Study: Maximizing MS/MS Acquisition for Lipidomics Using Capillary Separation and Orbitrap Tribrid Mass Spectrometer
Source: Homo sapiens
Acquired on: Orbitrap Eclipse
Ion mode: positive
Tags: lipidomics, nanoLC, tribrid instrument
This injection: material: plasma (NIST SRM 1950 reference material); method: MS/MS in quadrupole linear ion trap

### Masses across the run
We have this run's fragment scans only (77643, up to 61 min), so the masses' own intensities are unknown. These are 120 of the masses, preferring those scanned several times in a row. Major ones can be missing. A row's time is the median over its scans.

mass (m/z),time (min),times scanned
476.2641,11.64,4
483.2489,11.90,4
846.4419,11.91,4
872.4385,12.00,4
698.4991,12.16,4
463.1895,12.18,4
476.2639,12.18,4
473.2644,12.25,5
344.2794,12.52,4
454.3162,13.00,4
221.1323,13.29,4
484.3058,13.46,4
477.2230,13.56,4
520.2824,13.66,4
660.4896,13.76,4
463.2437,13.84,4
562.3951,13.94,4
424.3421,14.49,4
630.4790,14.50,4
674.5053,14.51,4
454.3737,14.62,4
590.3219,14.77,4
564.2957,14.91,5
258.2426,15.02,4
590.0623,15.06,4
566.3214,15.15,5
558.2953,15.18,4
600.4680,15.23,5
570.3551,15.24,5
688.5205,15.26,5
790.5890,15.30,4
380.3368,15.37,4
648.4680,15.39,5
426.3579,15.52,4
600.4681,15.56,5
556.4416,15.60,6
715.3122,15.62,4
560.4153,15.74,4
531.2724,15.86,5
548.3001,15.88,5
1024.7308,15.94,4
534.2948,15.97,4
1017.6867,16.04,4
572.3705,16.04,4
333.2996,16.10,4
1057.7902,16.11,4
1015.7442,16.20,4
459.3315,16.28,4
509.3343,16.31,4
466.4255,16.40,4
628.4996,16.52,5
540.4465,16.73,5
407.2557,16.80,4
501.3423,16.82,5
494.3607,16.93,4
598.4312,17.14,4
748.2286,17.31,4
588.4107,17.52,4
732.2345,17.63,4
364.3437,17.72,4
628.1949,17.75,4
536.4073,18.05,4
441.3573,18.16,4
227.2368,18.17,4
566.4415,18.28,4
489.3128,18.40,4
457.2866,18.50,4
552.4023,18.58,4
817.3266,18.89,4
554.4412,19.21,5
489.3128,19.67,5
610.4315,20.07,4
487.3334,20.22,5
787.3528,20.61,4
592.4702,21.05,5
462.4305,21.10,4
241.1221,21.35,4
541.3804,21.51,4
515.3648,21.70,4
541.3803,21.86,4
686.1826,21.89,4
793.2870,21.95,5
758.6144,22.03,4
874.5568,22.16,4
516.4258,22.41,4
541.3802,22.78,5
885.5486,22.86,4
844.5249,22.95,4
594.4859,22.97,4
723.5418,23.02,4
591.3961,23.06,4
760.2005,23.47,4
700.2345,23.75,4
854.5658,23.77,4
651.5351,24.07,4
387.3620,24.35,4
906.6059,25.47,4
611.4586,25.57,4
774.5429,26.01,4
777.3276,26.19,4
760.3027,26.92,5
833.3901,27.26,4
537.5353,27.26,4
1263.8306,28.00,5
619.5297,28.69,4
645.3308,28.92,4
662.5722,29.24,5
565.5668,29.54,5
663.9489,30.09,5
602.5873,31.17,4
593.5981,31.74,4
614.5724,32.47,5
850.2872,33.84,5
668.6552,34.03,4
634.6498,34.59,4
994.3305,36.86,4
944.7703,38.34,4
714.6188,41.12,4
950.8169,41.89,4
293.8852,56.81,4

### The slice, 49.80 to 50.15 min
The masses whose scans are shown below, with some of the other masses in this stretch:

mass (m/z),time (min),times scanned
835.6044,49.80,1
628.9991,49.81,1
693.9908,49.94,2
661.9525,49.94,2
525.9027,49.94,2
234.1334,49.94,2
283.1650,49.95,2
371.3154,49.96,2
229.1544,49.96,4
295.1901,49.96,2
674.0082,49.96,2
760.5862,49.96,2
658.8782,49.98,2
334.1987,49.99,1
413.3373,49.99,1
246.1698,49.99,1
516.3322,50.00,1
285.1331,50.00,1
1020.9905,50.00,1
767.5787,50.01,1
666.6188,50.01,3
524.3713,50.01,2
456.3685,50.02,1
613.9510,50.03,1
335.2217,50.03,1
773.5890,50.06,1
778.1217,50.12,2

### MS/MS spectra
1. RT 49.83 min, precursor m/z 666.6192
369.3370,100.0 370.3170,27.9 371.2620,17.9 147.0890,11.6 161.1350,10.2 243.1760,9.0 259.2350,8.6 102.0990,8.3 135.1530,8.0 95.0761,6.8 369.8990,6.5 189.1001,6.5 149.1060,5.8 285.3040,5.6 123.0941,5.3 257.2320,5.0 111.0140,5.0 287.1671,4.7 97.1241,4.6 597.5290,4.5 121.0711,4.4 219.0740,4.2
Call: Best ion formula, uncertain: C45H80NO2+.
Peaks:
  369.3370: C26H43N+•

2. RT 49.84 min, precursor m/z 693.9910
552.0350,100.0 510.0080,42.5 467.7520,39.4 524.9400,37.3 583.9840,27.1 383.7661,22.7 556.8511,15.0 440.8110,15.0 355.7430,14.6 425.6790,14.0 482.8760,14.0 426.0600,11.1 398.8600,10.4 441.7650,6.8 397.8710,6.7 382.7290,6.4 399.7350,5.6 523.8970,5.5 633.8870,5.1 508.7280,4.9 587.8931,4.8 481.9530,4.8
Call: Likely inorganic or metal-containing ion.

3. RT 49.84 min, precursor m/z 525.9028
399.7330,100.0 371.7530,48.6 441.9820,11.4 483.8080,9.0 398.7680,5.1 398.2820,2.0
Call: Likely inorganic or metal-containing ion.

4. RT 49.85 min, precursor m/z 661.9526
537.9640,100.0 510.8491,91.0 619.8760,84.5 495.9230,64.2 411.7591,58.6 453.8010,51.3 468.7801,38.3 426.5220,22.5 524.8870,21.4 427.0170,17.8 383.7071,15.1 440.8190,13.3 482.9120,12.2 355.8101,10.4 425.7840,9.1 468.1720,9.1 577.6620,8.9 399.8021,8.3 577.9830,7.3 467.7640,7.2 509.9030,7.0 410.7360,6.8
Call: Likely inorganic or metal-containing ion.

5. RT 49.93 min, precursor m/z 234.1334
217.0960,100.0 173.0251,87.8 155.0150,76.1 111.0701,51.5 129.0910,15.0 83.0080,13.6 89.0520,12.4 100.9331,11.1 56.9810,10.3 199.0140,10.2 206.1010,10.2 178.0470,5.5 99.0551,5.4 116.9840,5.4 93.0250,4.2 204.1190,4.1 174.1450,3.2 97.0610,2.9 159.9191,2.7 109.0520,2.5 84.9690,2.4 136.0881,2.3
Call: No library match. No formula scored well. Precursor loses C2H4 to 206.1010.

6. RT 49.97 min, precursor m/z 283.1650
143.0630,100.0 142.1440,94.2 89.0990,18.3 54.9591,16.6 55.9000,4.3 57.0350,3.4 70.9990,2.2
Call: Best ion formula, uncertain: C14H23N2O4+. This scan alone may not settle the call. Much of the strong signal is not assigned to this ion.

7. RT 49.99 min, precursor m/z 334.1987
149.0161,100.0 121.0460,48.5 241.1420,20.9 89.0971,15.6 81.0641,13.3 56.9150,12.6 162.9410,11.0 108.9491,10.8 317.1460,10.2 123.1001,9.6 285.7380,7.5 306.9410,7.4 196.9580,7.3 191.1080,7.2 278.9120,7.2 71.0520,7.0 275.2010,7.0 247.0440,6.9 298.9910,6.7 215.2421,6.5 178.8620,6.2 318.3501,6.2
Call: Best ion formula, uncertain: C17H29NNaO4+. Another ion of the same compound would help confirm this. Much of the strong signal is not assigned to this ion.

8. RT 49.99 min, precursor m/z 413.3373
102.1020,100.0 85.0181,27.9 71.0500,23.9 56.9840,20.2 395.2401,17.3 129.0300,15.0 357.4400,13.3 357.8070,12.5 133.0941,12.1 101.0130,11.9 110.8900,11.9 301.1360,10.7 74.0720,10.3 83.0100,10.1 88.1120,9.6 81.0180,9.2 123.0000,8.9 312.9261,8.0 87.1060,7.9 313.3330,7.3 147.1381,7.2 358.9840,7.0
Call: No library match. No formula scored well.

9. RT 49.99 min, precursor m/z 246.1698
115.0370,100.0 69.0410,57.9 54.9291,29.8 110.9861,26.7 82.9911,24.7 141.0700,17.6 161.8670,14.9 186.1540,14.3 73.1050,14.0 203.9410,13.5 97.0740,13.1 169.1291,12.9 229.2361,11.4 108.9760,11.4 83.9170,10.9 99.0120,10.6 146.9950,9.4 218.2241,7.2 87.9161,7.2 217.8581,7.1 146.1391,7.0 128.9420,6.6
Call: Best ion formula, uncertain: C12H24NO4+. Much of the strong signal is not assigned to this ion.

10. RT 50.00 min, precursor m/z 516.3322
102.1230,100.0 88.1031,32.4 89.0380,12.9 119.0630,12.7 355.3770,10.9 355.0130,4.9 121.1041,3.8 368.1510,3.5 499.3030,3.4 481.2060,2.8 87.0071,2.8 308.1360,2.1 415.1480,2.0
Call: Best ion formula, uncertain: C30H46NO6+. This scan alone may not settle the call. Much of the strong signal is not assigned to this ion.

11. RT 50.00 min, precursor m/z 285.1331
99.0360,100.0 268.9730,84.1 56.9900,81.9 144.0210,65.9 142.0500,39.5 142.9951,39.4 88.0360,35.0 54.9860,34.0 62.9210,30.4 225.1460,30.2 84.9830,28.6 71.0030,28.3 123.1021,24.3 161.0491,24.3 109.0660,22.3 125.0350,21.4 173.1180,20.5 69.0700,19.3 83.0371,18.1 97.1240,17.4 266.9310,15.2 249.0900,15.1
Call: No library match. No formula scored well.

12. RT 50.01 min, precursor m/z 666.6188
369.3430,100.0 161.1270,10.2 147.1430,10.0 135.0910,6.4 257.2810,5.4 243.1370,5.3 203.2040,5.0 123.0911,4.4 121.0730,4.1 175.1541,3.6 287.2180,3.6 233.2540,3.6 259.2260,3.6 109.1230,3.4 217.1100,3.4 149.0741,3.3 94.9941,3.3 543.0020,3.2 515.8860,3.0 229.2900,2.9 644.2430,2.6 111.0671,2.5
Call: Ion formula C45H80NO2+; adduct and structure open. Much of the strong signal is not assigned to this ion.

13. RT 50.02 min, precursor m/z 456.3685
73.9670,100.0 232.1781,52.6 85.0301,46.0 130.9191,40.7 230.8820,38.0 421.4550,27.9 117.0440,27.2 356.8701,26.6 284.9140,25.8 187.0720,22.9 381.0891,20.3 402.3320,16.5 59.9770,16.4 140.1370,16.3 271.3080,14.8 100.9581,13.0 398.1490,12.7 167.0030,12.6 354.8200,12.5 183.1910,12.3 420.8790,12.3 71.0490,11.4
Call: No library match. No formula scored well.

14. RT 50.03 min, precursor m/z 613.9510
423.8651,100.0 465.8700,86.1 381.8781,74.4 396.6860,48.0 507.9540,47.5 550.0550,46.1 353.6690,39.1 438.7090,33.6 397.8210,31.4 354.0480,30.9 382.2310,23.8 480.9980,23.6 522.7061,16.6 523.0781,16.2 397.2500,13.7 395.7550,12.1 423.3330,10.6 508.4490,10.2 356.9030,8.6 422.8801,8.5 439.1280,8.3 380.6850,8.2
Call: Likely inorganic or metal-containing ion.

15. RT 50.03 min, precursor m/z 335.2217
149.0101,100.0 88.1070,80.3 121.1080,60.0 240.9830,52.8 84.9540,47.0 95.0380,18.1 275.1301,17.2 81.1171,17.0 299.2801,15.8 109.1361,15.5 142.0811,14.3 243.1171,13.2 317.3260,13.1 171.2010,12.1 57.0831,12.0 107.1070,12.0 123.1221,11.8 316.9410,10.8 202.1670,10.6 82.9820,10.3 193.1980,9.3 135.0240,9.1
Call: Best ion formula, uncertain: C20H31O4+.

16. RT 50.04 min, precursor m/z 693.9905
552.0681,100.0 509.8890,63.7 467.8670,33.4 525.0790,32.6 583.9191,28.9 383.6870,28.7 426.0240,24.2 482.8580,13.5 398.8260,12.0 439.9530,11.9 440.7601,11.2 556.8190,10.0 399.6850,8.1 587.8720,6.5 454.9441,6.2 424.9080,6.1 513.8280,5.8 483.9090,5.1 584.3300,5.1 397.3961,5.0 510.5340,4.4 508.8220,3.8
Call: Likely inorganic or metal-containing ion.

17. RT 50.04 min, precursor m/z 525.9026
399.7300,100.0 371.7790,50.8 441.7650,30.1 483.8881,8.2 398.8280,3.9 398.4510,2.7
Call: Likely inorganic or metal-containing ion.

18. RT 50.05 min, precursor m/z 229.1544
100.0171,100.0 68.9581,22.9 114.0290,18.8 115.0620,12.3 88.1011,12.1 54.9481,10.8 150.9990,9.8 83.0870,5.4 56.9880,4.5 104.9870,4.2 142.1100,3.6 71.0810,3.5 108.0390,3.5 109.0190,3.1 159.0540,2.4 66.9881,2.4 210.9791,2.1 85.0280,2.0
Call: Best ion formula, uncertain: C11H21N2O3+. This scan alone may not settle the call.

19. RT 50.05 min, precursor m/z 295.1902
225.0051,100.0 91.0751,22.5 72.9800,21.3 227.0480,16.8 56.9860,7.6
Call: Best ion formula, uncertain: C17H27O4+. Another ion of the same compound would help confirm this. Much of the strong signal is not assigned to this ion.

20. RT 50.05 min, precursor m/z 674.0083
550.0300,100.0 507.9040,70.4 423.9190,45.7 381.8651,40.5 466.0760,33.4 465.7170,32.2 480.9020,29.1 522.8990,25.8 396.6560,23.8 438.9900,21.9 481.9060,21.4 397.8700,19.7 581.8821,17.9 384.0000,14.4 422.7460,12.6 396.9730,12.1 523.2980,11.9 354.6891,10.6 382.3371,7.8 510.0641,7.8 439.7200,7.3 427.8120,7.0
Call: Likely inorganic or metal-containing ion.

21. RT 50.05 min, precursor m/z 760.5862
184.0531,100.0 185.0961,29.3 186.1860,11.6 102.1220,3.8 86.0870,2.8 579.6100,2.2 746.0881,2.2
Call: Ion formula C42H83NO8P+; adduct and structure open. This scan alone may not settle the call.

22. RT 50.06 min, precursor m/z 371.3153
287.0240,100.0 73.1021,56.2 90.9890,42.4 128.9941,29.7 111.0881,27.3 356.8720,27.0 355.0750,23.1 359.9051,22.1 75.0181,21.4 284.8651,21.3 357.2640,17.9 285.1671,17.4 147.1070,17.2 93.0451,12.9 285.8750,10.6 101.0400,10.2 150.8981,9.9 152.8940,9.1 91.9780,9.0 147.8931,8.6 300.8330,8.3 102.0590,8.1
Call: Best ion formula, uncertain: C22H43O4+. Another ion of the same compound would help confirm this. Much of the strong signal is not assigned to this ion.

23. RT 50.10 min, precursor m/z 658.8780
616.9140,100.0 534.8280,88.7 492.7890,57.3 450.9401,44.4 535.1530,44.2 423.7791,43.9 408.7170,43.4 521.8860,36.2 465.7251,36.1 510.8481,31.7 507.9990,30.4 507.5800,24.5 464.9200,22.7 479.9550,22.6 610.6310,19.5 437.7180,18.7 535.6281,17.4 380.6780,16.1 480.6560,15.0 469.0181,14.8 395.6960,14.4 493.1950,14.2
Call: Likely inorganic or metal-containing ion.

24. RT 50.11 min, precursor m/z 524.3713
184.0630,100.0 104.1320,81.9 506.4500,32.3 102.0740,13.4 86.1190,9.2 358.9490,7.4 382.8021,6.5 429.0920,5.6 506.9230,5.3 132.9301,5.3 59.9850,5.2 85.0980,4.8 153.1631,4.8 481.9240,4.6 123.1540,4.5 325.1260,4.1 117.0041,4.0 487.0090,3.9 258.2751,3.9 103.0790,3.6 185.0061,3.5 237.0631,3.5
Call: Ion formula C26H55NO7P+; adduct and structure open. This scan alone may not settle the call.

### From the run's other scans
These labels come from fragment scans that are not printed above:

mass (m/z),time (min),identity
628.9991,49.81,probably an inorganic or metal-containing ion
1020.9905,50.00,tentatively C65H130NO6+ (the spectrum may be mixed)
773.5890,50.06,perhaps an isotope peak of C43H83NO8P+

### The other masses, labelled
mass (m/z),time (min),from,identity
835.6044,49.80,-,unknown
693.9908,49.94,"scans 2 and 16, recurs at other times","probably an inorganic or metal-containing ion (perhaps background, or a peak's tail)"
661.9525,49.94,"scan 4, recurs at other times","probably an inorganic or metal-containing ion (perhaps background, or a peak's tail)"
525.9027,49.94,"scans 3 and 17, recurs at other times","probably an inorganic or metal-containing ion (perhaps background, or a peak's tail)"
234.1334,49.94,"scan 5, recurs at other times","unknown (perhaps background, or a peak's tail)"
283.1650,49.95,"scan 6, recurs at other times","tentatively C14H23N2O4+ (the spectrum may be mixed) (perhaps background, or a peak's tail)"
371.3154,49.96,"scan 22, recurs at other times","tentatively C22H43O4+ (the spectrum may be mixed) (perhaps background, or a peak's tail)"
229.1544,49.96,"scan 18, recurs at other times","tentatively C11H21N2O3+ (perhaps background, or a peak's tail)"
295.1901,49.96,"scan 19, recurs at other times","tentatively C17H27O4+ (the spectrum may be mixed) (perhaps background, or a peak's tail)"
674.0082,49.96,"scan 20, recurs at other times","probably an inorganic or metal-containing ion (perhaps background, or a peak's tail)"
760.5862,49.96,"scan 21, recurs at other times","probably C42H83NO8P+ (perhaps background, or a peak's tail)"
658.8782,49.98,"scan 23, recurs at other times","probably an inorganic or metal-containing ion (perhaps background, or a peak's tail)"
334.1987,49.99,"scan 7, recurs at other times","tentatively C17H29NNaO4+ (the spectrum may be mixed) (perhaps background, or a peak's tail)"
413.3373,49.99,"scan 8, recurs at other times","unknown (perhaps background, or a peak's tail)"
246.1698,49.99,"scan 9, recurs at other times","tentatively C12H24NO4+ (the spectrum may be mixed) (perhaps background, or a peak's tail)"
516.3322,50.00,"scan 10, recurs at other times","tentatively C30H46NO6+ (the spectrum may be mixed) (perhaps background, or a peak's tail)"
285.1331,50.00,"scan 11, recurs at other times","unknown (perhaps background, or a peak's tail)"
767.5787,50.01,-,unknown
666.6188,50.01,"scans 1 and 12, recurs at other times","tentatively C45H80NO2+ (perhaps background, or a peak's tail)"
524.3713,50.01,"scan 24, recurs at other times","probably C26H55NO7P+ (perhaps background, or a peak's tail)"
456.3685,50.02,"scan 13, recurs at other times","unknown (perhaps background, or a peak's tail)"
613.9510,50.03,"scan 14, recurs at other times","probably an inorganic or metal-containing ion (perhaps background, or a peak's tail)"
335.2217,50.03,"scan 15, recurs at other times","tentatively C20H31O4+ (perhaps background, or a peak's tail)"
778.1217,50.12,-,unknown